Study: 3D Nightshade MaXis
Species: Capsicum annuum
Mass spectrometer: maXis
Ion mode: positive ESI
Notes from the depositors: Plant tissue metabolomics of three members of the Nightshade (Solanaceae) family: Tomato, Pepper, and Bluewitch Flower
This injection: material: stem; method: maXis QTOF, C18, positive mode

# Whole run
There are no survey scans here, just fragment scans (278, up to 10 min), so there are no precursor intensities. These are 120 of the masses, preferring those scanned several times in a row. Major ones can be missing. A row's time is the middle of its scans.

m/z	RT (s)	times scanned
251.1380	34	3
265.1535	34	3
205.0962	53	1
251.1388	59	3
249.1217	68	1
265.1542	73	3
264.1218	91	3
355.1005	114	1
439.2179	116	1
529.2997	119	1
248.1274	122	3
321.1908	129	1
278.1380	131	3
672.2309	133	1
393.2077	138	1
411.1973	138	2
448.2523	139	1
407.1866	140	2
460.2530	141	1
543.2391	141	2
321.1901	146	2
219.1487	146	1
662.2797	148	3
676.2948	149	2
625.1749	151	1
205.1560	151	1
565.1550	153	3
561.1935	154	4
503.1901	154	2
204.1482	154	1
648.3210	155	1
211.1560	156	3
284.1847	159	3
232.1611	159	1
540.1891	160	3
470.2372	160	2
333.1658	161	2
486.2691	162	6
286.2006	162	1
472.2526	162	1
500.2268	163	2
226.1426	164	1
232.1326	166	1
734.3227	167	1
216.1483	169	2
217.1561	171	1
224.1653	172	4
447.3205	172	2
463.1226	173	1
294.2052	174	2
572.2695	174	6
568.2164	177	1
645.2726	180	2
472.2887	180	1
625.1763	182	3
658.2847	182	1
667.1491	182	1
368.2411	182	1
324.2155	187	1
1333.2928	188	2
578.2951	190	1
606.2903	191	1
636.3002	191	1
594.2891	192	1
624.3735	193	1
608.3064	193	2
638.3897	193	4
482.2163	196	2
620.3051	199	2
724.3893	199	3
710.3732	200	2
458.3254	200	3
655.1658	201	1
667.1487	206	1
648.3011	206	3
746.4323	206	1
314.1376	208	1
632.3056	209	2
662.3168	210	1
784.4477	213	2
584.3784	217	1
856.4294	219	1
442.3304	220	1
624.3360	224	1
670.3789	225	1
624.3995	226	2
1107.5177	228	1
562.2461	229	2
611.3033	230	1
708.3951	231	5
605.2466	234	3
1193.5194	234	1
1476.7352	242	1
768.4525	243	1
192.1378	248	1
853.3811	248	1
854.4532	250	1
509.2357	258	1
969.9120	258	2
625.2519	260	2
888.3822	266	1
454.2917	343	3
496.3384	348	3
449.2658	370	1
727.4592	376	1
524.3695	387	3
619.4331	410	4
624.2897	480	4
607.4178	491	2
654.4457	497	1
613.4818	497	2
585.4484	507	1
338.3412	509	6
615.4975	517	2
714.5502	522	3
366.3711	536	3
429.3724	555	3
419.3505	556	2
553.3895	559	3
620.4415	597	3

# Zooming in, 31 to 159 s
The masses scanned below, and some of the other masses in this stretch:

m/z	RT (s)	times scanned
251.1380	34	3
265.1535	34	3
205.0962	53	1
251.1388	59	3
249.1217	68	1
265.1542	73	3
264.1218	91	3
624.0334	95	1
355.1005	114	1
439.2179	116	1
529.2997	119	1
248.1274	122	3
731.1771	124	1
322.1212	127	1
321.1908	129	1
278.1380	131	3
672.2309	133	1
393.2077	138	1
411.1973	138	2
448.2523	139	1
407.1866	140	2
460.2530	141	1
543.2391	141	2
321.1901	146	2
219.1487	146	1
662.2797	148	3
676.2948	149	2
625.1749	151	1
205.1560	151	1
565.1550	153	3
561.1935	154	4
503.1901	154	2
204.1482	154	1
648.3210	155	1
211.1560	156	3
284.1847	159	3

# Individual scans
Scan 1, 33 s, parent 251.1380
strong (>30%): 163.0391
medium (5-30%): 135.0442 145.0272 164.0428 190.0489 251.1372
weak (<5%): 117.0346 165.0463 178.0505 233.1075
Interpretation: Likely Caffeoyl putrescin, NCCCCNC(=O)C=Cc1ccc(O)c(O)c1 (C13H18N2O3, [M+H]+). Estimated probability 0.86. Class: Cinnamic acids and derivatives.
Peak assignments: 135.0442 C8H7O2+ (*C=Cc1ccc(O)c(O)c1); 163.0391 C9H7O3+ caffeoyl acylium; 178.0505 C9H8NO3+ (*NC(=O)C=Cc1ccc(O)c(O)c1); 251.1372 precursor
Chance of each structure for C13H18N2O3 [M+H]+: Caffeoyl putrescin, NCCCCNC(=O)C=Cc1ccc(O)c(O)c1, p=0.86; none of these, p=0.14

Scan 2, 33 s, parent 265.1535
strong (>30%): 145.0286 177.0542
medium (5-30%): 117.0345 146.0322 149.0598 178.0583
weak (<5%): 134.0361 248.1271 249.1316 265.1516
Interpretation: [M+H]+, C14H20N2O3, c1(O)ccc(C=CC(=O)NCCCCN)cc1OC, Feruloylputrescine [level 2] Isomers are not excluded. Class: Phenylpropanoids and polyketides / Cinnamic acids and derivatives.
Peak assignments: 117.0345 C8H5O+; 145.0286 C9H5O2+; 149.0598 C9H9O2+ (*C=Cc1ccc(O)c(OC)c1); 177.0542 C10H9O3+ feruloyl acylium; 248.1271 C14H18NO3+ (NH3 lost); 265.1516 precursor

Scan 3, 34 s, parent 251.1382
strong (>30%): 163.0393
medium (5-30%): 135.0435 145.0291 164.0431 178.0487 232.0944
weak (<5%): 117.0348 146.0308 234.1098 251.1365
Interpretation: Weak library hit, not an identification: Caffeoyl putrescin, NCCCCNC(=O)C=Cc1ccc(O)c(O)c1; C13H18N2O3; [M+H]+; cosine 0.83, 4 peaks.

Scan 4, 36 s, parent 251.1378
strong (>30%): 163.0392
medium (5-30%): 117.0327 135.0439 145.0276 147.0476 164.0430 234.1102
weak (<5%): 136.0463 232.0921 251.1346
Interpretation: Likely Caffeoyl putrescin, NCCCCNC(=O)C=Cc1ccc(O)c(O)c1 (C13H18N2O3, [M+H]+). Estimated probability 0.87. Class: Cinnamic acids and derivatives.
Peak assignments: 117.0327 C8H5O+; 135.0439 C8H7O2+ (*C=Cc1ccc(O)c(O)c1); 163.0392 C9H7O3+ caffeoyl acylium
Chance of each structure for C13H18N2O3 [M+H]+: Caffeoyl putrescin, NCCCCNC(=O)C=Cc1ccc(O)c(O)c1, p=0.87; none of these, p=0.13

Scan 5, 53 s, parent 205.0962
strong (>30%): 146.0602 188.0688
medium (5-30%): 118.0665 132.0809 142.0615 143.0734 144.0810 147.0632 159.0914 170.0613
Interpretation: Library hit: Tryptophan; C11H12N2O2; [M+H]+; NC(Cc1c[nH]c2ccccc12)C(=O)O. (Indoles and derivatives).
Peak assignments: 132.0809 C9H10N+ (*Cc1c[nH]c2ccccc12); 143.0734 C10H9N+•; 144.0810 C10H10N+ (CH3NO2 lost); 146.0602 C9H8NO+ (C2H5NO lost); 159.0914 C10H11N2+ tryptophan immonium

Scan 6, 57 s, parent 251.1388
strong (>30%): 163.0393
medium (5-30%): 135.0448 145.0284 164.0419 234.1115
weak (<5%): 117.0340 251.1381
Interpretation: Likely Caffeoyl putrescin, NCCCCNC(=O)C=Cc1ccc(O)c(O)c1 (C13H18N2O3, [M+H]+). Estimated probability 0.88. Class: Cinnamic acids and derivatives.
Peak assignments: 117.0340 C8H5O+; 135.0448 C8H7O2+ (*C=Cc1ccc(O)c(O)c1); 163.0393 C9H7O3+ caffeoyl acylium; 234.1115 C13H16NO3+ (NH3 lost); 251.1381 precursor
Chance of each structure for C13H18N2O3 [M+H]+: Caffeoyl putrescin, NCCCCNC(=O)C=Cc1ccc(O)c(O)c1, p=0.88; none of these, p=0.12

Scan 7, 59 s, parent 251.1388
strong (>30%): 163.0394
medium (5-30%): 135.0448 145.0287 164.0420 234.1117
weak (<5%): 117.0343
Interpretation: Likely Caffeoyl putrescin, NCCCCNC(=O)C=Cc1ccc(O)c(O)c1 (C13H18N2O3, [M+H]+). Estimated probability 0.88. Class: Cinnamic acids and derivatives.
Peak assignments: 117.0343 C8H5O+; 135.0448 C8H7O2+ (*C=Cc1ccc(O)c(O)c1); 163.0394 C9H7O3+ caffeoyl acylium; 234.1117 C13H16NO3+ (NH3 lost)
Chance of each structure for C13H18N2O3 [M+H]+: Caffeoyl putrescin, NCCCCNC(=O)C=Cc1ccc(O)c(O)c1, p=0.88; none of these, p=0.12

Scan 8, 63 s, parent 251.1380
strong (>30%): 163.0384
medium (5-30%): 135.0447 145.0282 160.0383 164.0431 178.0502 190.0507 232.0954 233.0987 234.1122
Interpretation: Likely Caffeoyl putrescin, NCCCCNC(=O)C=Cc1ccc(O)c(O)c1 (C13H18N2O3, [M+H]+). Estimated probability 0.83. Class: Cinnamic acids and derivatives.
Peak assignments: 135.0447 C8H7O2+ (*C=Cc1ccc(O)c(O)c1); 163.0384 C9H7O3+ caffeoyl acylium; 178.0502 C9H8NO3+ (*NC(=O)C=Cc1ccc(O)c(O)c1); 234.1122 C13H16NO3+ (NH3 lost)
Chance of each structure for C13H18N2O3 [M+H]+: Caffeoyl putrescin, NCCCCNC(=O)C=Cc1ccc(O)c(O)c1, p=0.83; none of these, p=0.17

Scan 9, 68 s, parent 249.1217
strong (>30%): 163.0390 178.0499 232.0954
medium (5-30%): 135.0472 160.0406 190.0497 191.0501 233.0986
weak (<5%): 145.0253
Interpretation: Losses from the precursor: NH3 to 232.0954, C3H9N to 190.0497.

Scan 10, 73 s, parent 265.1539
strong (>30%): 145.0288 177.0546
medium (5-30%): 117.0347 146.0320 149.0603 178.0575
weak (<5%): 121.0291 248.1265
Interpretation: Neutral formula C14H20N2O3 ([M+H]+); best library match Feruloylputrescine, SMILES COc1cc(C=CC(=O)NCCCCN)ccc1O. Compound class: Phenylpropanoids and polyketides > Cinnamic acids and derivatives.
Peak assignments: 145.0288 C9H5O2+; 149.0603 C9H9O2+ (*C=Cc1ccc(O)c(OC)c1); 177.0546 C10H9O3+ feruloyl acylium

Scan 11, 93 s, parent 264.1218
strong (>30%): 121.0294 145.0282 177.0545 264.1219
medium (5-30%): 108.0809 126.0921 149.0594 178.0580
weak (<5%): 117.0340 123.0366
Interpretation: C14H18NO4+; most likely C14H17NO4 as [M+H]+. No structure assigned. Estimated probability 0.88.
Peak assignments: 108.0809 C7H10N+; 121.0294 C7H5O2+; 126.0921 C7H12NO+; 145.0282 C9H5O2+; 149.0594 C9H9O2+; 177.0545 C10H9O3+ (C4H9NO lost); 264.1219 precursor

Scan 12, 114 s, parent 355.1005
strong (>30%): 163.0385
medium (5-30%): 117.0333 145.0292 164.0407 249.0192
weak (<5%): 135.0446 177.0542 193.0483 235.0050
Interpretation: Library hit: Chlorogenic Acid; C16H18O9; [M+H]+; OC(=O)C1(O)CC(O)C(O)C(OC(=O)C=Cc2ccc(O)c(O)c2)C1. Could also be Cryptochlorogenic acid (O=C(C=Cc1ccc(O)c(O)c1)OC1C(O)CC(O)(C(=O)O)CC1O). Compound class: Organic oxygen compounds / Organooxygen compounds.
Peak assignments: 117.0333 C8H5O+; 135.0446 C8H7O2+; 145.0292 C9H5O2+; 163.0385 C9H7O3+

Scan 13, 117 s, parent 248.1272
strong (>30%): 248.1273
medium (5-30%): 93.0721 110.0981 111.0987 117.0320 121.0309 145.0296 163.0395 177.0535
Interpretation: Tentative composition C14H18NO3+. This scan alone may not settle the call.

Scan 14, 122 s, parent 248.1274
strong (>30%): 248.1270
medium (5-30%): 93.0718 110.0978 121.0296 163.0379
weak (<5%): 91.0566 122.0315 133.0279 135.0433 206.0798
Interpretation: The ion is C14H18NO3+. This scan alone may not settle the call.

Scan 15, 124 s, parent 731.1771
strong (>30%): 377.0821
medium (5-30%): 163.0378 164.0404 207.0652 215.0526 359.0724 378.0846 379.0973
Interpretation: The ion is C32H36NaO18+. Estimated probability 1.00. Class: Organooxygen compounds.
Peak assignments: 207.0652 C11H11O4+; 215.0526 C7H12NaO6+; 379.0973 C25H15O4+

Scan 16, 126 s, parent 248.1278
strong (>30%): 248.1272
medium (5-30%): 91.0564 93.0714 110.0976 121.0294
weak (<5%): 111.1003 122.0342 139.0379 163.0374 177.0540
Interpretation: The ion is C14H18NO3+. This scan alone may not settle the call.

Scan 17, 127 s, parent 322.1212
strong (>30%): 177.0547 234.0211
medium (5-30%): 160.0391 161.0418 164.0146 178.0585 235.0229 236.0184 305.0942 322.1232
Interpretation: Losses from the precursor: NH3 to 305.0942. Ranked ion formulas (unconfirmed): C15H20N3O3S+ 0.74. Under C15H20N3O3S+: fragment formulas: 305.0942 C15H17N2O3S+, 234.0211 C11H8NO3S+, 177.0547 C10H9O3+, 160.0391 C9H6NO2+.

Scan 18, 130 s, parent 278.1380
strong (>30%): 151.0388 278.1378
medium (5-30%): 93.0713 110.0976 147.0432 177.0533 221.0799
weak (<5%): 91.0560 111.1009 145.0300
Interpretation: The ion is C15H20NO4+. This scan alone may not settle the call. Estimated probability 0.95.
Peak assignments: 147.0432 C9H7O2+; 151.0388 C8H7O3+; 221.0799 C12H13O4+ (C3H7N lost); 278.1378 precursor

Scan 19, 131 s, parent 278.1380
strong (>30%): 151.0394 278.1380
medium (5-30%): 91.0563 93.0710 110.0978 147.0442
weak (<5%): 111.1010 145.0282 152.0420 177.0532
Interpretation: The ion is C15H20NO4+. This scan alone may not settle the call.

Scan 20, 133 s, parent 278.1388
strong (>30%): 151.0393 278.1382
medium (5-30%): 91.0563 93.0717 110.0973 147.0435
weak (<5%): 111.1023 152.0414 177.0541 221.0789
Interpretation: Tentatively Convolidine, COc1cc(C(=O)OC2CC3CCC(C2)N3)ccc1O (C15H19NO4, [M+H]+). Estimated probability 0.59. Class: Benzene and substituted derivatives.
Peak assignments: 110.0973 C7H12N+; 147.0435 C9H7O2+; 151.0393 C8H7O3+; 177.0541 C10H9O3+; 278.1382 precursor
Chance of each structure for C15H19NO4 [M+H]+: Convolidine, COc1cc(C(=O)OC2CC3CCC(C2)N3)ccc1O, p=0.59; none of these, p=0.41

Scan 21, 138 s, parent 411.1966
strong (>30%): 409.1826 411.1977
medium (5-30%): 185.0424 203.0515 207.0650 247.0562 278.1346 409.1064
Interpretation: Tentative composition C19H32NaO8+. This scan alone may not settle the call.

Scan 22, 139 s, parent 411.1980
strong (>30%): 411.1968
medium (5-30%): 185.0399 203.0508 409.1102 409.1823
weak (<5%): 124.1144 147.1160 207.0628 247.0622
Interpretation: Tentative composition C19H32NaO8+. This scan alone may not settle the call.

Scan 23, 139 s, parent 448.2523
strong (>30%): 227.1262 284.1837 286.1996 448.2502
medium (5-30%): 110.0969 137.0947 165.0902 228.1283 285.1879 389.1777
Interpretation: Tentative composition C20H35N5NaO5+. Another ion of the same compound would help confirm this. Estimated probability 0.65.
Peak assignments: 110.0969 C7H12N+; 137.0947 C7H11N3+•; 165.0902 C10H13O2+; 389.1777 C17H26N4NaO5+ (C3H9N lost); 448.2502 precursor

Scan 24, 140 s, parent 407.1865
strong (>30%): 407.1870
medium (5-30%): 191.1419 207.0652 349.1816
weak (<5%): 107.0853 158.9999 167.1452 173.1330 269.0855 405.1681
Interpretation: By mass alone: 173.1330 C13H17+, 107.0853 C8H11+.

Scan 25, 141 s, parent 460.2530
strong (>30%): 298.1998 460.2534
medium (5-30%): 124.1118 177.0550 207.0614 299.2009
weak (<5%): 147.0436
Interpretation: Losses from the precursor: C6H10O5 to 298.1998.

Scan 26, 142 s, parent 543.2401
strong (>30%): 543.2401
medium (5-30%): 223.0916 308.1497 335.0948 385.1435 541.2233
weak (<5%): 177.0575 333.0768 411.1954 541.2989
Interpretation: The ion is C24H40NaO12+. This scan alone may not settle the call.

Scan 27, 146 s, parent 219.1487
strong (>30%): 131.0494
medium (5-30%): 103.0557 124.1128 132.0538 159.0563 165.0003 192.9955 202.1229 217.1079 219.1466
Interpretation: Tentative composition C13H19N2O+. The call may need more than this one scan. Estimated probability 0.80.
Peak assignments: 131.0494 C9H7O+ (C4H12N2 lost); 202.1229 C13H16NO+ (NH3 lost)
Chance of each structure for C13H18N2O [M+H]+: Cinnamoyl putrescin, NCCCCNC(=O)C=Cc1ccccc1, p=0.12; none of these, p=0.88

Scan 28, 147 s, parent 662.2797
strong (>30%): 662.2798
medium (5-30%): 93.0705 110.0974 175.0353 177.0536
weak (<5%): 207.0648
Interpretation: By mass alone: 110.0974 C7H12N+, 93.0705 C7H9+.

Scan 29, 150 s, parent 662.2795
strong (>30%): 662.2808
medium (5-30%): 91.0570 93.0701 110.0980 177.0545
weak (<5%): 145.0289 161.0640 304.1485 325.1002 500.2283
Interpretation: Losses from the precursor: C6H10O5 to 500.2283. By mass alone: 93.0701 C7H9+.

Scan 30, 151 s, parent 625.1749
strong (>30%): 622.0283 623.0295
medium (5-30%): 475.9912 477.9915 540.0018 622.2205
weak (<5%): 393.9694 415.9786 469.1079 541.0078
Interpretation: The ion is C28H33O16+. Much of the strong signal is not assigned to this ion.

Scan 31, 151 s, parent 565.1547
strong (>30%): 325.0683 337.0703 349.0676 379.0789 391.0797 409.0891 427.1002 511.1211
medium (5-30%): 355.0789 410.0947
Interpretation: The ion is C26H29O14+. This scan alone may not settle the call. Much of the strong signal is not assigned to this ion.

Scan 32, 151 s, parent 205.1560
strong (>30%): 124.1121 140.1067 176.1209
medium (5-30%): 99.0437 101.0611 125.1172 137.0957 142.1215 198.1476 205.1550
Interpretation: Not annotated.

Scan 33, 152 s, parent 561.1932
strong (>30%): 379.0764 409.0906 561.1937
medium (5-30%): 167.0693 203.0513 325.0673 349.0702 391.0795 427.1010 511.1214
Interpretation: The ion is C26H34NaO12+.

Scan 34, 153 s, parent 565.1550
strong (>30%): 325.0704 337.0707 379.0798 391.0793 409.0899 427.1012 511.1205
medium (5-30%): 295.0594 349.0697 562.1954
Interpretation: The ion is C26H29O14+. Much of the strong signal is not assigned to this ion.

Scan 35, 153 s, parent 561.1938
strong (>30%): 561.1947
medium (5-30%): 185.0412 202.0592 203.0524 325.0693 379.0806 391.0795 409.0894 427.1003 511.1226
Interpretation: Tentatively COc1cc(C(OC2OC(CO)C(O)C(O)C2O)C(CO)Oc2ccc(C=CCO)cc2OC)ccc1O or a related isomer (C26H34O12, [M+Na]+).

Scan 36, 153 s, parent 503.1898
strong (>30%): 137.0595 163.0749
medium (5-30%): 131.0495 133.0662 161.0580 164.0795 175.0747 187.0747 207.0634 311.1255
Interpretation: Not annotated.

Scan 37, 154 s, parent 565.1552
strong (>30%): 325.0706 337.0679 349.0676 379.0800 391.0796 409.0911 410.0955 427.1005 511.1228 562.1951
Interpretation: The ion is C26H29O14+.

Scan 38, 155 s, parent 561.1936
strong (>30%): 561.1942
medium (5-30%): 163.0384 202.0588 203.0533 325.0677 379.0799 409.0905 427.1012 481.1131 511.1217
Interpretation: Tentatively COc1cc(C(OC2OC(CO)C(O)C(O)C2O)C(CO)Oc2ccc(C=CCO)cc2OC)ccc1O or a related isomer (C26H34O12, [M+Na]+). Estimated probability 0.51.
Peak assignments: 163.0384 C9H7O3+; 202.0588 C10H11NaO3+•; 203.0533 C6H12NaO6+; 325.0677 C16H14NaO6+; 427.1012 C20H20NaO9+; 561.1942 precursor

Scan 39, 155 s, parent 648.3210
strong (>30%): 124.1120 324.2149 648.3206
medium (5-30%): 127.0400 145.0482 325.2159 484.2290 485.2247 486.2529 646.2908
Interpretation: Losses from the precursor: C12H20O10 to 324.2149.

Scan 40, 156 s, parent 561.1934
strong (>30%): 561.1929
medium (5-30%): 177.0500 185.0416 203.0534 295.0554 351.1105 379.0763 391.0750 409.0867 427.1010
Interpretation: The ion is C26H34NaO12+. This scan alone may not settle the call.

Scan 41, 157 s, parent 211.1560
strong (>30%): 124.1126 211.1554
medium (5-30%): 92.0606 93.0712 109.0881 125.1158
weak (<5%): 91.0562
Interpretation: Tentative composition C10H19N4O+. Estimated probability 0.76.

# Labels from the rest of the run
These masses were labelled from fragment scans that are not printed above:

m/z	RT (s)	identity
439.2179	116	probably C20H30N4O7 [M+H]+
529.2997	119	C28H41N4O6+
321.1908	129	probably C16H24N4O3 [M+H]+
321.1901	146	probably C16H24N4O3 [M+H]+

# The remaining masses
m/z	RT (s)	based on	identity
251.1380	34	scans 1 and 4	likely Caffeoyl putrescin, C13H18N2O3 [M+H]+
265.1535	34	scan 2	putatively Feruloylputrescine, C14H20N2O3 [M+H]+
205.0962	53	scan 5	putatively Tryptophan, C11H12N2O2 [M+H]+
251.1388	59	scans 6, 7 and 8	likely Caffeoyl putrescin, C13H18N2O3 [M+H]+
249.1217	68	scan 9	unknown
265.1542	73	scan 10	putatively Feruloylputrescine, C14H20N2O3 [M+H]+
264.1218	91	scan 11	probably C14H17NO4 [M+H]+
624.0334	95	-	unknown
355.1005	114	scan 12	putatively Chlorogenic Acid or an isomer, C16H18O9 [M+H]+
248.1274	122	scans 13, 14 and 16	tentatively C14H18NO3+
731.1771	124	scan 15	C32H36NaO18+
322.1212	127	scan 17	unknown
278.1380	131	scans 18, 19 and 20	tentatively Convolidine, C15H19NO4 [M+H]+
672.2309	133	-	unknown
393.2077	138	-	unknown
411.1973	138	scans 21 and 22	tentatively C19H32NaO8+
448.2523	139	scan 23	tentatively C20H35N5NaO5+
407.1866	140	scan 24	unknown
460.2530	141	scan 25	unknown
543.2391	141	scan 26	probably C24H40NaO12+
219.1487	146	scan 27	tentatively C13H19N2O+
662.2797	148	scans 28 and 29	unknown
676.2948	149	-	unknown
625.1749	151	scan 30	probably C28H33O16+ (the spectrum may be mixed)
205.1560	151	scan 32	unknown
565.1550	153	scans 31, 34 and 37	probably C26H29O14+ (the spectrum may be mixed)
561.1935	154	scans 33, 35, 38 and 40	tentatively COc1cc(C(OC2OC(CO)C(O)C(O)C2O)C(CO)Oc2ccc(C=CCO)cc2OC)ccc1O or an isomer, C26H34O12 [M+Na]+
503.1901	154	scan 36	unknown
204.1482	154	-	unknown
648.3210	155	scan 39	unknown
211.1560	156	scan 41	tentatively C10H19N4O+
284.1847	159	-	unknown